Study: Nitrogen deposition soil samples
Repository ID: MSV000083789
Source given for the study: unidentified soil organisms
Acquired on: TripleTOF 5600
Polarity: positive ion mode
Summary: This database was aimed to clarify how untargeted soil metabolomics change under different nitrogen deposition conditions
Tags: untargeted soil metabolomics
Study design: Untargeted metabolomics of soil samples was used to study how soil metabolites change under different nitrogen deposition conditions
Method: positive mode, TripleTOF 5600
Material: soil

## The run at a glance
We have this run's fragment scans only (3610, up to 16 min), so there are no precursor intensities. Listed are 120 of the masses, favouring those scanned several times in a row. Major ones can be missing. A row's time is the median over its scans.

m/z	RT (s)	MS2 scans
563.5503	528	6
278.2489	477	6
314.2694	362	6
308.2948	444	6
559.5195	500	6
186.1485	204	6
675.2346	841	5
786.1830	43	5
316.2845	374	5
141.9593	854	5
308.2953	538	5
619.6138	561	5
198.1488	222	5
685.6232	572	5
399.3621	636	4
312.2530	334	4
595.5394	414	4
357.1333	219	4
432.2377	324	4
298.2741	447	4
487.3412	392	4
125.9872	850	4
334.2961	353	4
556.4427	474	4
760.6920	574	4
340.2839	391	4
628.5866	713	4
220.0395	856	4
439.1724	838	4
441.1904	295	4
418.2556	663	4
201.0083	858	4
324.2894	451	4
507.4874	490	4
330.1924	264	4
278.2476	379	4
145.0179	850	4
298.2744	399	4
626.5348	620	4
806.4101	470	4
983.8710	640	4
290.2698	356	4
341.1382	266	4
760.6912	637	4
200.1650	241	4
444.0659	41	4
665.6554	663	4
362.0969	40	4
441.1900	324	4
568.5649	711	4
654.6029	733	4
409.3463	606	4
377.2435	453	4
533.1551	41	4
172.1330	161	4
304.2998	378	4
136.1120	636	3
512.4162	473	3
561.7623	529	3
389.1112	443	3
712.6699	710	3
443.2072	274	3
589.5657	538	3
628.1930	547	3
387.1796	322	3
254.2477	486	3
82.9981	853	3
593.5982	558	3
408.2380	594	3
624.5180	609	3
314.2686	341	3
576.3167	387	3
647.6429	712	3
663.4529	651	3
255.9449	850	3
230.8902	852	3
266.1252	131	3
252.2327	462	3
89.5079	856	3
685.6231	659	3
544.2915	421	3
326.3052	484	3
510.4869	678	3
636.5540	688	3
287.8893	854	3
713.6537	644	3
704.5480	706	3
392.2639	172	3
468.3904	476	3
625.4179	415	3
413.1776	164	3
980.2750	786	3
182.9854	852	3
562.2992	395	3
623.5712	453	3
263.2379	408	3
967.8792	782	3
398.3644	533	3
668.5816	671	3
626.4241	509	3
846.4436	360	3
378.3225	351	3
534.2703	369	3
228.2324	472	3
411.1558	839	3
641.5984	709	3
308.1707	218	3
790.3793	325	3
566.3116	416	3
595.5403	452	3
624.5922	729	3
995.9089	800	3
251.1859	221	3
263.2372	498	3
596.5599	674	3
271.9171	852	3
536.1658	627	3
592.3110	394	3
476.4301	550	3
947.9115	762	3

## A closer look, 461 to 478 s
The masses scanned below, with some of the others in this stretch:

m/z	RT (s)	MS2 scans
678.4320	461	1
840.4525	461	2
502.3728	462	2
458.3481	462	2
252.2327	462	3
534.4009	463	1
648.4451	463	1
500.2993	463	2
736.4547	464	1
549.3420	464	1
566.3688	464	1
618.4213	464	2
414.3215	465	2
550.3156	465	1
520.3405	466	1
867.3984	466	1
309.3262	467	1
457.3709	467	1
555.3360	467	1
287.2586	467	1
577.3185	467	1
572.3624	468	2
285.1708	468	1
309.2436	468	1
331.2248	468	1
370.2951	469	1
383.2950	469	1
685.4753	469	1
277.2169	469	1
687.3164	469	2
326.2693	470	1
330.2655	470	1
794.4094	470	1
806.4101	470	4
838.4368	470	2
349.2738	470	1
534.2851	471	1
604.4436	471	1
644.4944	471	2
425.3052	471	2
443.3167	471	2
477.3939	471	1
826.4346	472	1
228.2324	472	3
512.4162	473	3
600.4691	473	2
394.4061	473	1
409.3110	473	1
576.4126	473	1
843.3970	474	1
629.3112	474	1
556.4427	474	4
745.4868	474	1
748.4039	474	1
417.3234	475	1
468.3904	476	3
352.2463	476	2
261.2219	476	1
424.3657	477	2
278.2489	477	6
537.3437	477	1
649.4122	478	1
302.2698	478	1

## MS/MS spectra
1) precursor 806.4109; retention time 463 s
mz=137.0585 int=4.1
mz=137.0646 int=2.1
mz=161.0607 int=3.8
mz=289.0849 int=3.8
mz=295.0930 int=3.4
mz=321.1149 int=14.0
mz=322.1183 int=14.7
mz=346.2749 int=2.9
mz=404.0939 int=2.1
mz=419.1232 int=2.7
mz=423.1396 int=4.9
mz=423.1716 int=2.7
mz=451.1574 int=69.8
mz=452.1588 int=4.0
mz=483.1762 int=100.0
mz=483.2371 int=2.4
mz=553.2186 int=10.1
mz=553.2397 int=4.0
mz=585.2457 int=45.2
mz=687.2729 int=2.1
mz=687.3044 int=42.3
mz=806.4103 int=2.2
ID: Ion formula probably C45H60NO12+.
Peak assignments:
- 806.4103 C45H60NO12+ (precursor)
- 585.2457 C35H37O8+
- 553.2397 C31H37O9+
- 483.1762 C30H27O6+
- 451.1574 C22H27O10+
- 423.1396 C31H19O2+
- 137.0585 C8H9O2+

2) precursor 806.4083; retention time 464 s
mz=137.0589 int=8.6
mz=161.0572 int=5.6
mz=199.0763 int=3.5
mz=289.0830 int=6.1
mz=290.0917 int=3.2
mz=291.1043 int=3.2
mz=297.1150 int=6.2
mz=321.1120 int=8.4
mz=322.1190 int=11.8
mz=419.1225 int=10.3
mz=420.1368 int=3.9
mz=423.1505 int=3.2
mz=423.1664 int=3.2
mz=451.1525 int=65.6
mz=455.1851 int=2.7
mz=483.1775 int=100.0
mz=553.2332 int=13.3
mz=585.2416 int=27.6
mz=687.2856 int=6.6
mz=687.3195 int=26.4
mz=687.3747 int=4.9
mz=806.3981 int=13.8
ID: Ion formula probably C45H60NO12+.
Peak assignments:
- 687.3747 C38H55O11+
- 687.3195 C40H47O10+
- 483.1775 C30H27O6+
- 321.1120 C20H17O4+
- 137.0589 C8H9O2+

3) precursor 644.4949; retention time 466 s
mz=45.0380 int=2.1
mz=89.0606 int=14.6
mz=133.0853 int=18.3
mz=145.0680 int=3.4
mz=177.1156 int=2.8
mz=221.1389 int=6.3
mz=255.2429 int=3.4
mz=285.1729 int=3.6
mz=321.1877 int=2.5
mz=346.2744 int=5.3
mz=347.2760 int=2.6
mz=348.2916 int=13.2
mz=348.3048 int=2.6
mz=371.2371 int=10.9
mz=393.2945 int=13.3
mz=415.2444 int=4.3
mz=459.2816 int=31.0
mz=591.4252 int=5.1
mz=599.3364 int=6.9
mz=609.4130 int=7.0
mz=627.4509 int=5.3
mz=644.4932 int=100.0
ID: Ion formula probably C32H70NO11+.
Peak assignments:
- 644.4932 C32H70NO11+ (precursor)
- 459.2816 C20H43O11+
- 348.2916 C22H38NO2+
- 346.2744 C22H36NO2+
- 221.1389 C10H21O5+
- 133.0853 C6H13O3+
- 89.0606 C4H9O2+

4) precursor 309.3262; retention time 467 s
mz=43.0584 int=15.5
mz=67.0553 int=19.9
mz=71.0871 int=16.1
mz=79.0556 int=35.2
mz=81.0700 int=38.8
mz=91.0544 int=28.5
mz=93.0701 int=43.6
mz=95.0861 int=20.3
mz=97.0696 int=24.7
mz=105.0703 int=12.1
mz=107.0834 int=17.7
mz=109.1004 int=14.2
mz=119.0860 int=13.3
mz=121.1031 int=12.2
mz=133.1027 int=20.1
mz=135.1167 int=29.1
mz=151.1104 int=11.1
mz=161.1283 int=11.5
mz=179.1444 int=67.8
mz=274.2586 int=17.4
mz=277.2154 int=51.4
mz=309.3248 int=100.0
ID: Fragments with one fitting formula: 105.0703 C8H9+, 95.0861 C7H11+, 93.0701 C7H9+, 91.0544 C7H7+, 81.0700 C6H9+, 79.0556 C6H7+, 67.0553 C5H7+.

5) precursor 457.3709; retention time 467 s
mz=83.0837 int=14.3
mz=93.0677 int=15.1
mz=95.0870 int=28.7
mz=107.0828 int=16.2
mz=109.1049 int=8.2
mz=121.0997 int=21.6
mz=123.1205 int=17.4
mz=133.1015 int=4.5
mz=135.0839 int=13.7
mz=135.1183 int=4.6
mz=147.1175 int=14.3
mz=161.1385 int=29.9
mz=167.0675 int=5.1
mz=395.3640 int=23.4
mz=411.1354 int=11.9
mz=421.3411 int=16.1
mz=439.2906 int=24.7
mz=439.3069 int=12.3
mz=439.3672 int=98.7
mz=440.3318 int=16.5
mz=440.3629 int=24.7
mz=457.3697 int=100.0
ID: Fragments with one fitting formula: 161.1385 C6H17N4O+, 147.1175 C11H15+.

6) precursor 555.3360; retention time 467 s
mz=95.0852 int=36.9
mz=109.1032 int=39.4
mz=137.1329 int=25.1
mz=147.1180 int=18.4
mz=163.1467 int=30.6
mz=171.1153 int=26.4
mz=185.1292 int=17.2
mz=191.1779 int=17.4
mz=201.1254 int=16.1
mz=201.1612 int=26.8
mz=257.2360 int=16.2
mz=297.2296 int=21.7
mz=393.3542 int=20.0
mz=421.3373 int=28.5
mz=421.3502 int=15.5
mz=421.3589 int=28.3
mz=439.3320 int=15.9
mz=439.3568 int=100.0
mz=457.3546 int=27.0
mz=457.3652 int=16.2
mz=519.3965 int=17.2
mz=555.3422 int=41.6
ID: Fragments with one fitting formula: 137.1329 C10H17+.

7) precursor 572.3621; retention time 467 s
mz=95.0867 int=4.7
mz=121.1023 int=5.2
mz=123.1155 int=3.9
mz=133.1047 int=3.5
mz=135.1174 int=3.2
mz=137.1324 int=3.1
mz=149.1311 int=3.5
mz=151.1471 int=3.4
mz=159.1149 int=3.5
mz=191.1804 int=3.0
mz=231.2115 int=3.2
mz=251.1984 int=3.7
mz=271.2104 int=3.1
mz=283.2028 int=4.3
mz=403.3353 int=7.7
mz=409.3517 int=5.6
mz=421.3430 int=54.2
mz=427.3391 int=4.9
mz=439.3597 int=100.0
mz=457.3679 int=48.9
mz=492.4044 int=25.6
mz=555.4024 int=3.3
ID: Neutral losses: SO3 to 492.4044. Fragments with one fitting formula: 121.1023 C9H13+.

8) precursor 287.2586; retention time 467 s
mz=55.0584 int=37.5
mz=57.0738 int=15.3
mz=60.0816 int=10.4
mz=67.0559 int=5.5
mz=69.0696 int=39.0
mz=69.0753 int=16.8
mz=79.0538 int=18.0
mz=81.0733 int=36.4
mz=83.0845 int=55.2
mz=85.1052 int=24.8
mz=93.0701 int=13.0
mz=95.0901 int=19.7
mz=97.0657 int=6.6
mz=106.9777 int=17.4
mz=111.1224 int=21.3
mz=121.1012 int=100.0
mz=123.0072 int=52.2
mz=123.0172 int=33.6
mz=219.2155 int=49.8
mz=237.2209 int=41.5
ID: Ion formula probably C17H35O3+.

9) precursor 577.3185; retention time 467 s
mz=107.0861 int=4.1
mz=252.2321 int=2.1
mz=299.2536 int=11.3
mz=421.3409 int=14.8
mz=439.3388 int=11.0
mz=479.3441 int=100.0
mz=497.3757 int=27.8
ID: Neutral losses: H3PO4 to 479.3441.

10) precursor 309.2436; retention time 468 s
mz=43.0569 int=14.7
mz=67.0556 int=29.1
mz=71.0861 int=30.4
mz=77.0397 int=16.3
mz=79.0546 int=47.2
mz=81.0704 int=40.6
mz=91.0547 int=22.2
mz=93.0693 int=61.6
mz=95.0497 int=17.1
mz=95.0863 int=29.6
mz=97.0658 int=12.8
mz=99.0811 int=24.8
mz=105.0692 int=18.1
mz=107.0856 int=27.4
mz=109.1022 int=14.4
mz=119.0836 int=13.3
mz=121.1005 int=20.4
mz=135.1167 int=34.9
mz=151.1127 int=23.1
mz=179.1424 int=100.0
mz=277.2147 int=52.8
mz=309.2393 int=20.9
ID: A weak lead: FA 18:3;O methyl ester, C19H32O3, [M+H]+.
Peak assignments:
- 309.2393 C19H33O3+ (precursor)
- 277.2147 C18H29O2+ loss of CH4O
- 179.1424 C12H19O+
- 151.1127 C10H15O+
- 135.1167 C10H15+
- 121.1005 C9H13+
- 109.1022 C8H13+
- 107.0856 C8H11+
- 105.0692 C8H9+
- 99.0811 C6H11O+
- 97.0658 C6H9O+
- 95.0863 C7H11+
- 95.0497 C6H7O+
- 93.0693 C7H9+
- 91.0547 C7H7+
- 81.0704 C6H9+
- 79.0546 C6H7+
- 77.0397 C6H5+
- 71.0861 C5H11+
- 67.0556 C5H7+

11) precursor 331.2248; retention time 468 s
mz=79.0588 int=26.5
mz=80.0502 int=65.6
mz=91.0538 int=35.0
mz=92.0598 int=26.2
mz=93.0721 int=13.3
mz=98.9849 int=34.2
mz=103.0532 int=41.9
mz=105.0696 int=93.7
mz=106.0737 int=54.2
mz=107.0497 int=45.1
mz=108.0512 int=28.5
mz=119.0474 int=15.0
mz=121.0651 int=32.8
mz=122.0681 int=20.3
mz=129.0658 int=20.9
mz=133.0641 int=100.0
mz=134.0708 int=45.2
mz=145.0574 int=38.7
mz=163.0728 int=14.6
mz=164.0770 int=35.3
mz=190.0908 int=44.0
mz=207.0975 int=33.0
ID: Elutes with scan 10, and together they fit one molecule, C19H32O3, as [M+H]+ there and [M+Na]+ here. From this scan alone: Fragments with one fitting formula: 80.0502 C5H6N+.

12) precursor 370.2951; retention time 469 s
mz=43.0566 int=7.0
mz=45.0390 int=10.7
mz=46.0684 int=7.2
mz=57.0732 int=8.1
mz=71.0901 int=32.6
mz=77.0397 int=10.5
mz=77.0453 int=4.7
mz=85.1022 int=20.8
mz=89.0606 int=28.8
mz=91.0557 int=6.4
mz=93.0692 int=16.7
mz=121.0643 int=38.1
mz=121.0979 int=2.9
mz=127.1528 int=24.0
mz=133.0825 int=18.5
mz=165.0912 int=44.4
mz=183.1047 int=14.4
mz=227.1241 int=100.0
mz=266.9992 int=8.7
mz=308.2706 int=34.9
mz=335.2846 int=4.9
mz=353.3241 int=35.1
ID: Ion formula C21H40NO4+; adduct and structure open. This scan alone may not settle the call. Much of the strong signal is not assigned to this ion.

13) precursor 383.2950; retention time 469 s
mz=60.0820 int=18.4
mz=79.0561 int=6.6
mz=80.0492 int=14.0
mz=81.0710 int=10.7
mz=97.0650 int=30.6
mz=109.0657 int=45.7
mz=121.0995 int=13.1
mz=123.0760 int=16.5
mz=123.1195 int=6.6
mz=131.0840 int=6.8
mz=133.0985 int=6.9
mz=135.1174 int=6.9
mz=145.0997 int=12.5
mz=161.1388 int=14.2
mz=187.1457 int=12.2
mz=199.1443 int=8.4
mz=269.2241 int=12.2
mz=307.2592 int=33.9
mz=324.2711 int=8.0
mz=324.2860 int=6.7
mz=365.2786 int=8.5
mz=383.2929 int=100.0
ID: Ion formula probably C26H39O2+.

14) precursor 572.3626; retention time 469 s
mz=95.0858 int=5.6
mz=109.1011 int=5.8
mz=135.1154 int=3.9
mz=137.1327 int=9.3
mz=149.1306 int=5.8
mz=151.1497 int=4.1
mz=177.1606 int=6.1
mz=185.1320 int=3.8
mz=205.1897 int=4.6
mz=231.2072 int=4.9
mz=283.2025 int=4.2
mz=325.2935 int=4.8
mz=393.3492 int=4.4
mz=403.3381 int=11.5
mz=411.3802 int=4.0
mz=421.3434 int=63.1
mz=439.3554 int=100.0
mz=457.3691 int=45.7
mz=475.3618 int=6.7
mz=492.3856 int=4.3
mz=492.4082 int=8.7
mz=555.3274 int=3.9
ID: Fragments with one fitting formula: 137.1327 C10H17+, 109.1011 C8H13+, 95.0858 C7H11+.

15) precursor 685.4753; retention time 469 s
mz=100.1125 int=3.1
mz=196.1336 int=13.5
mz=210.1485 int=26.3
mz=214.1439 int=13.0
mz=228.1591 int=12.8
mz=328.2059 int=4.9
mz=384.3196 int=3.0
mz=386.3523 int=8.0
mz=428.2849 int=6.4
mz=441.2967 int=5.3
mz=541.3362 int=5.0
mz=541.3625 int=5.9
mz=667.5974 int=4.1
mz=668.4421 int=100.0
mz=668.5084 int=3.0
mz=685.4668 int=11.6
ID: [M+NH4]+ of C35H61N3O9; a weak lead is CCC(C)C1C(=O)OC(C(C)C)C(=O)N(C)C(CC(C)C)C(=O)OC(C(C)C)C(=O)N(C)C(C(C)C)C(=O)OC(C(C)C)C(=O)N1C or something close to it. Class: Peptidomimetics.
Peak assignments:
- 685.4668 C35H65N4O9+ (precursor)
- 668.4421 C35H62N3O9+ loss of NH3
- 541.3362 C29H49O9+
- 441.2967 C23H41N2O6+
- 428.2849 C19H42NO9+
- 386.3523 C25H44N3+
- 228.1591 C12H22NO3+
- 214.1439 C11H20NO3+
- 210.1485 C12H20NO2+
- 196.1336 C11H18NO2+
Candidates for C35H61N3O9 [M+NH4]+, with the chance of each:
- Enniatin A1, CCC(C)C1C(=O)OC(C(C)C)C(=O)N(C)C(C(C)CC)C(=O)OC(C(C)C)C(=O)N(C)C(C(C)C)C(=O)OC(C(C)C)C(=O)N1C (7%)
- CCC(C)C1C(=O)OC(C(C)C)C(=O)N(C)C(CC(C)C)C(=O)OC(C(C)C)C(=O)N(C)C(C(C)C)C(=O)OC(C(C)C)C(=O)N1C (7%)
- CCC(C)C1OC(=O)C(C(C)C)N(C)C(=O)C(C(C)C)OC(=O)C(CC(C)C)N(C)C(=O)C(C(C)C)OC(=O)C(C(C)C)N(C)C1=O (5%)
- CCC(C)C1OC(=O)C(C(C)C)N(C)C(=O)C(C(C)C)OC(=O)C(C(C)C)N(C)C(=O)C(C(C)C)OC(=O)C(CC(C)C)N(C)C1=O (5%)
- something else (76%)

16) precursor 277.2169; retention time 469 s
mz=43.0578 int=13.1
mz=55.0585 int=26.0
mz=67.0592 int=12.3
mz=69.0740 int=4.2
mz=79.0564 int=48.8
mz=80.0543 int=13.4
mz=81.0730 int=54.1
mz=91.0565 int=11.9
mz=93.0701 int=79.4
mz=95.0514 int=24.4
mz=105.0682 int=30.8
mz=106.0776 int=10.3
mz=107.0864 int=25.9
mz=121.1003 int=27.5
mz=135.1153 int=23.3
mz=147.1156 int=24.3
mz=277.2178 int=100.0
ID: Ion formula C18H29O2+; adduct and structure open. This scan alone may not settle the call.

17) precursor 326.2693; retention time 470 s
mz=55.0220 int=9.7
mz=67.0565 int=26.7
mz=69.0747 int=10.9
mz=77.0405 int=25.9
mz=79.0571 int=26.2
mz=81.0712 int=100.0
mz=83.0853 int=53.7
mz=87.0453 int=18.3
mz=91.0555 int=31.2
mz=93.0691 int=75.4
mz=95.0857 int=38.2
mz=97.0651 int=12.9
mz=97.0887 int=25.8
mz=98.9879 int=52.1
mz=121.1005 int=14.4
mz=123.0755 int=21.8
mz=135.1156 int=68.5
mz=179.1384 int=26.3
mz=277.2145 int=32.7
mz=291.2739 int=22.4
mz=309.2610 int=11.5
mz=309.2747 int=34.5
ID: Comes out with scan 10, and the two masses fit one molecule, C19H32O3, as [M+H]+ there and [M+NH4]+ here. The ion is then C19H36NO3+.
Peak assignments:
- 277.2145 C18H29O2+
- 135.1156 C10H15+
- 121.1005 C9H13+
- 97.0651 C6H9O+
- 95.0857 C7H11+
- 93.0691 C7H9+
- 91.0555 C7H7+
- 87.0453 C4H7O2+
- 83.0853 C6H11+
- 81.0712 C6H9+

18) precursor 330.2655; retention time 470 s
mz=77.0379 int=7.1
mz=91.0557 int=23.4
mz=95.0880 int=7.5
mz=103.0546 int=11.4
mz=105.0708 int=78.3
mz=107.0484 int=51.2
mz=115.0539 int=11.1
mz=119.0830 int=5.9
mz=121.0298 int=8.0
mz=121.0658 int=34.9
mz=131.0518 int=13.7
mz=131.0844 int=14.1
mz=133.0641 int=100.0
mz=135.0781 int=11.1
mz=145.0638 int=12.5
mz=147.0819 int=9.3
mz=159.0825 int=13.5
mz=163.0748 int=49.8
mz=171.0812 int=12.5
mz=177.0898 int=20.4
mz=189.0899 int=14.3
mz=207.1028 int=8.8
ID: Ion formula probably C18H36NO4+.
Peak assignments:
- 177.0898 C11H13O2+
- 163.0748 C10H11O2+
- 145.0638 C10H9O+
- 133.0641 C9H9O+
- 131.0844 C10H11+
- 121.0658 C8H9O+
- 121.0298 C7H5O2+
- 115.0539 C9H7+
- 107.0484 C7H7O+
- 105.0708 C8H9+
- 103.0546 C8H7+
- 91.0557 C7H7+
- 77.0379 C6H5+

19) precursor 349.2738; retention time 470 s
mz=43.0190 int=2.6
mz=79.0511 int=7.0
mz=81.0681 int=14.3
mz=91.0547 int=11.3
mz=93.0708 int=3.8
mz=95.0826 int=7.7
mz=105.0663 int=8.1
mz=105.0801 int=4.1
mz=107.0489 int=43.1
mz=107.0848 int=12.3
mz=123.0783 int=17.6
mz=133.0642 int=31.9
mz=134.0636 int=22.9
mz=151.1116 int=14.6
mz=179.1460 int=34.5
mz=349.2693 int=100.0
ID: Fragments with one fitting formula: 93.0708 C7H9+, 91.0547 C7H7+, 43.0190 C2H3O+.

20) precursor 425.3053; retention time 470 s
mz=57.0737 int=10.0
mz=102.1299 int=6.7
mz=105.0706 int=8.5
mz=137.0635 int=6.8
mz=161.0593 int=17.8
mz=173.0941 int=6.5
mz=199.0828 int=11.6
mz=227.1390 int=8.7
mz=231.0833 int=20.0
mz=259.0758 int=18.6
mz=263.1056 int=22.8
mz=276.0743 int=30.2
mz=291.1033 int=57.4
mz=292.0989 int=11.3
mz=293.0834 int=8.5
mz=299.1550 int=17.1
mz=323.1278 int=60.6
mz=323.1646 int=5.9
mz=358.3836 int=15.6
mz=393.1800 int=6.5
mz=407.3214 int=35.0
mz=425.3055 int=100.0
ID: Ion formula probably C28H41O3+. This ion alone may not settle the call. Much of the strong signal is not assigned to this ion.

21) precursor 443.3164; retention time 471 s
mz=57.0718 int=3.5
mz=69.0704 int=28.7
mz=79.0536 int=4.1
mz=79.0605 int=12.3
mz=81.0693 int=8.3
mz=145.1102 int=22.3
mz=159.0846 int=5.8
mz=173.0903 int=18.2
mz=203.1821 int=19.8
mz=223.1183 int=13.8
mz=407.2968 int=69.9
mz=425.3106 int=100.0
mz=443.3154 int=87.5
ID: Ion formula probably C28H43O4+. This scan alone may not settle the call.

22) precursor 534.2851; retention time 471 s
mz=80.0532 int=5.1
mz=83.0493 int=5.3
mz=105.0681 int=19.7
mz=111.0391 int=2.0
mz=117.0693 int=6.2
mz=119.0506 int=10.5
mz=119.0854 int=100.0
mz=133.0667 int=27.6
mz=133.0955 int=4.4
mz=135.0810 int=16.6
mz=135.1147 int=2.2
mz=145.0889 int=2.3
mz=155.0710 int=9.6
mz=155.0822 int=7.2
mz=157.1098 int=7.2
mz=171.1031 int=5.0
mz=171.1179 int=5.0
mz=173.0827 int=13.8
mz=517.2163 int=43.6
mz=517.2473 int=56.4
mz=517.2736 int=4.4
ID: Ion formula probably C32H40NO6+. This ion alone may not settle the call.

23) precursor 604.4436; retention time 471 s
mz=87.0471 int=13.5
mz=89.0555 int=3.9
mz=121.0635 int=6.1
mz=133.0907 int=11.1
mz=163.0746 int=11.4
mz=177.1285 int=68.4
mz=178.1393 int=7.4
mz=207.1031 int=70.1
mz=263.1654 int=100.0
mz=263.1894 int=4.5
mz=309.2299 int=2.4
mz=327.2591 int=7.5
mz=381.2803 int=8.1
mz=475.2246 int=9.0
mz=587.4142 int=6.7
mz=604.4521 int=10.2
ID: C32H62NO9+; most likely C32H58O9 as [M+NH4]+. No structure assigned.
Peak assignments:
- 587.4142 C32H59O9+ loss of NH3
- 263.1654 C16H23O3+
- 207.1031 C12H15O3+
- 177.1285 C12H17O+
- 163.0746 C10H11O2+
- 121.0635 C8H9O+

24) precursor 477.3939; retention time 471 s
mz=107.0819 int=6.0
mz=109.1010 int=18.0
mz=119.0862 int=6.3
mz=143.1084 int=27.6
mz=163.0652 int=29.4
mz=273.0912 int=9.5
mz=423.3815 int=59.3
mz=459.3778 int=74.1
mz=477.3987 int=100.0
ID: Fragments with one fitting formula: 119.0862 C9H11+, 109.1010 C8H13+.

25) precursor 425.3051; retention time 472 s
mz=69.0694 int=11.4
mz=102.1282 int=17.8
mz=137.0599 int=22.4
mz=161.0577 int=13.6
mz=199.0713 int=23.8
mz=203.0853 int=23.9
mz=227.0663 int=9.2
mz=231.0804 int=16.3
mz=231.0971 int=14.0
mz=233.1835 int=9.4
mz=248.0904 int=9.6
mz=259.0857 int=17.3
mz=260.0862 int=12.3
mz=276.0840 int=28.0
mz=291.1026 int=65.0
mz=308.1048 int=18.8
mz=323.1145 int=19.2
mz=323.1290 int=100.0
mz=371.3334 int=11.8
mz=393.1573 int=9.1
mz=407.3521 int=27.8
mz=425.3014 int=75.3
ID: Ion formula probably C28H41O3+. This ion alone may not settle the call. Much of the strong signal is not assigned to this ion.

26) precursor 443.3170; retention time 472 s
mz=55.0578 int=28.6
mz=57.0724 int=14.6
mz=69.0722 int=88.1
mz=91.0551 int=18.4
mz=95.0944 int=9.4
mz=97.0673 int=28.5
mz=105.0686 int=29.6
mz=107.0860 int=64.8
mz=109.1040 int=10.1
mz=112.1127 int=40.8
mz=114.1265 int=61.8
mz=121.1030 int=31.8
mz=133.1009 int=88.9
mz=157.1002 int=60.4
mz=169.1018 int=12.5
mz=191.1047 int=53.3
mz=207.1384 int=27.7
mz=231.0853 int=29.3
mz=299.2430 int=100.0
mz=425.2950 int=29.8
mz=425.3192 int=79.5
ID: Ion formula probably C28H43O4+. This scan alone may not settle the call.

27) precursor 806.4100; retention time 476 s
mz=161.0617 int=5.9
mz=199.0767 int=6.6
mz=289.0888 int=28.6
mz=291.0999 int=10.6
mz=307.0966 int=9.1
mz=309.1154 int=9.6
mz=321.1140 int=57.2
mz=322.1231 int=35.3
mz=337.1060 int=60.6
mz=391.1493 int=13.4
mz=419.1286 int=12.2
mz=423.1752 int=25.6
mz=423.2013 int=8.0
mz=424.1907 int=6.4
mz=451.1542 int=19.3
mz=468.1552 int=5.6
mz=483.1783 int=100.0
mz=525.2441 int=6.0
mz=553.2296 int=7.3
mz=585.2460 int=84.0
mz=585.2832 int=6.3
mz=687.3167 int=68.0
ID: Ion formula probably C45H60NO12+.
Peak assignments:
- 687.3167 C40H47O10+
- 585.2832 C36H41O7+
- 585.2460 C35H37O8+
- 553.2296 C27H37O12+
- 525.2441 C30H37O8+
- 483.1783 C30H27O6+
- 424.1907 C28H26NO3+
- 423.2013 C22H31O8+
- 423.1752 C32H23O+
- 419.1286 C28H19O4+
- 391.1493 C31H19+
- 337.1060 C20H17O5+
- 322.1231 C23H16NO+
- 321.1140 C20H17O4+
- 307.0966 C19H15O4+
- 291.0999 C19H15O3+
- 199.0767 C13H11O2+

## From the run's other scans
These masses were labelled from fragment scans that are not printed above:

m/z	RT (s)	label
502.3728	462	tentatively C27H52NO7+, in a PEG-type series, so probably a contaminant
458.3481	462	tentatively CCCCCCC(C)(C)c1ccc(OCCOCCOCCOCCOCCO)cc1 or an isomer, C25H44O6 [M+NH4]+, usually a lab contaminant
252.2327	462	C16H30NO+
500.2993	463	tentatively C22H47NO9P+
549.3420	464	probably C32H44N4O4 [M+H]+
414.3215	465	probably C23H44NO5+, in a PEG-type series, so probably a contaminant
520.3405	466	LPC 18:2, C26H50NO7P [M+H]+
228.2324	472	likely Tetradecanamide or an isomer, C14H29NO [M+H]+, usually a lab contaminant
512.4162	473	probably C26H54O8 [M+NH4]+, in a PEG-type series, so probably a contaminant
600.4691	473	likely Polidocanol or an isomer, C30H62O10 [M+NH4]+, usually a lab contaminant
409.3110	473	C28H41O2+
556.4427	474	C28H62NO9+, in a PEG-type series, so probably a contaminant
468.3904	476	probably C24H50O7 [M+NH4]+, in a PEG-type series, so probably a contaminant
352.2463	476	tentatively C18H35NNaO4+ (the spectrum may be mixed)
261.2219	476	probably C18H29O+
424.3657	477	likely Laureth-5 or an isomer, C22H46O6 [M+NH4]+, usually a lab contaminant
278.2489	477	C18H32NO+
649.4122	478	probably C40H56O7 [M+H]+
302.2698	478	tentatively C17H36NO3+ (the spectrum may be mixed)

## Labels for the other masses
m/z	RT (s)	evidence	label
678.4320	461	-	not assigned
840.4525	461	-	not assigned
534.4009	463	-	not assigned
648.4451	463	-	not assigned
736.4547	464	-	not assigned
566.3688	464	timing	probably [M+NH4]+ of the molecule that gives 549.3420 (C32H44N4O4)
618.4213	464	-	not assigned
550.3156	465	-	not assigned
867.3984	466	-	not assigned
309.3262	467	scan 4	not assigned
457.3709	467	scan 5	not assigned
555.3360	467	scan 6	not assigned
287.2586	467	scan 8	tentatively C17H35O3+
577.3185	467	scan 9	not assigned
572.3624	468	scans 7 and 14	not assigned
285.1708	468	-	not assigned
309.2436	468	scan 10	tentatively FA 18:3;O methyl ester, C19H32O3 [M+H]+
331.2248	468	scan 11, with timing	probably [M+Na]+ of the molecule that gives 309.2436 (tentatively FA 18:3;O methyl ester)
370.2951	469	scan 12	probably C21H40NO4+ (the spectrum may be mixed)
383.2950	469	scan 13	tentatively C26H39O2+
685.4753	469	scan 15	tentatively CCC(C)C1C(=O)OC(C(C)C)C(=O)N(C)C(CC(C)C)C(=O)OC(C(C)C)C(=O)N(C)C(C(C)C)C(=O)OC(C(C)C)C(=O)N1C or an isomer, C35H61N3O9 [M+NH4]+
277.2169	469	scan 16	probably C18H29O2+
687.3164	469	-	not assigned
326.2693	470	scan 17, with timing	probably [M+NH4]+ of the molecule that gives 309.2436 (tentatively FA 18:3;O methyl ester)
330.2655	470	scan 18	tentatively C18H36NO4+
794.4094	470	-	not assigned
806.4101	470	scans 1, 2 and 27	tentatively C45H60NO12+
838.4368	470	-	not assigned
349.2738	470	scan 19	not assigned
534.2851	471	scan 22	tentatively C32H40NO6+
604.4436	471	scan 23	probably C32H58O9 [M+NH4]+
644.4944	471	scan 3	tentatively C32H70NO11+, in a PEG-type series, so probably a contaminant
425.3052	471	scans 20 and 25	tentatively C28H41O3+ (the spectrum may be mixed)
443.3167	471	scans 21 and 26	tentatively C28H43O4+
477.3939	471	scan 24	not assigned
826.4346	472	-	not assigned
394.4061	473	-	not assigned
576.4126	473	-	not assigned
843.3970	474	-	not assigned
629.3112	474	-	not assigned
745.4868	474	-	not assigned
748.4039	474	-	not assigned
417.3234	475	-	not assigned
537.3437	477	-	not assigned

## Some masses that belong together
- At 464 s, 2 masses probably come from one molecule, C32H44N4O4: 549.3420 [M+H]+ and 566.3688 [M+NH4]+.
- At 468 s, 3 masses probably come from one molecule, tentatively FA 18:3;O methyl ester (C19H32O3): 309.2436 [M+H]+, 331.2248 [M+Na]+ and 326.2693 [M+NH4]+.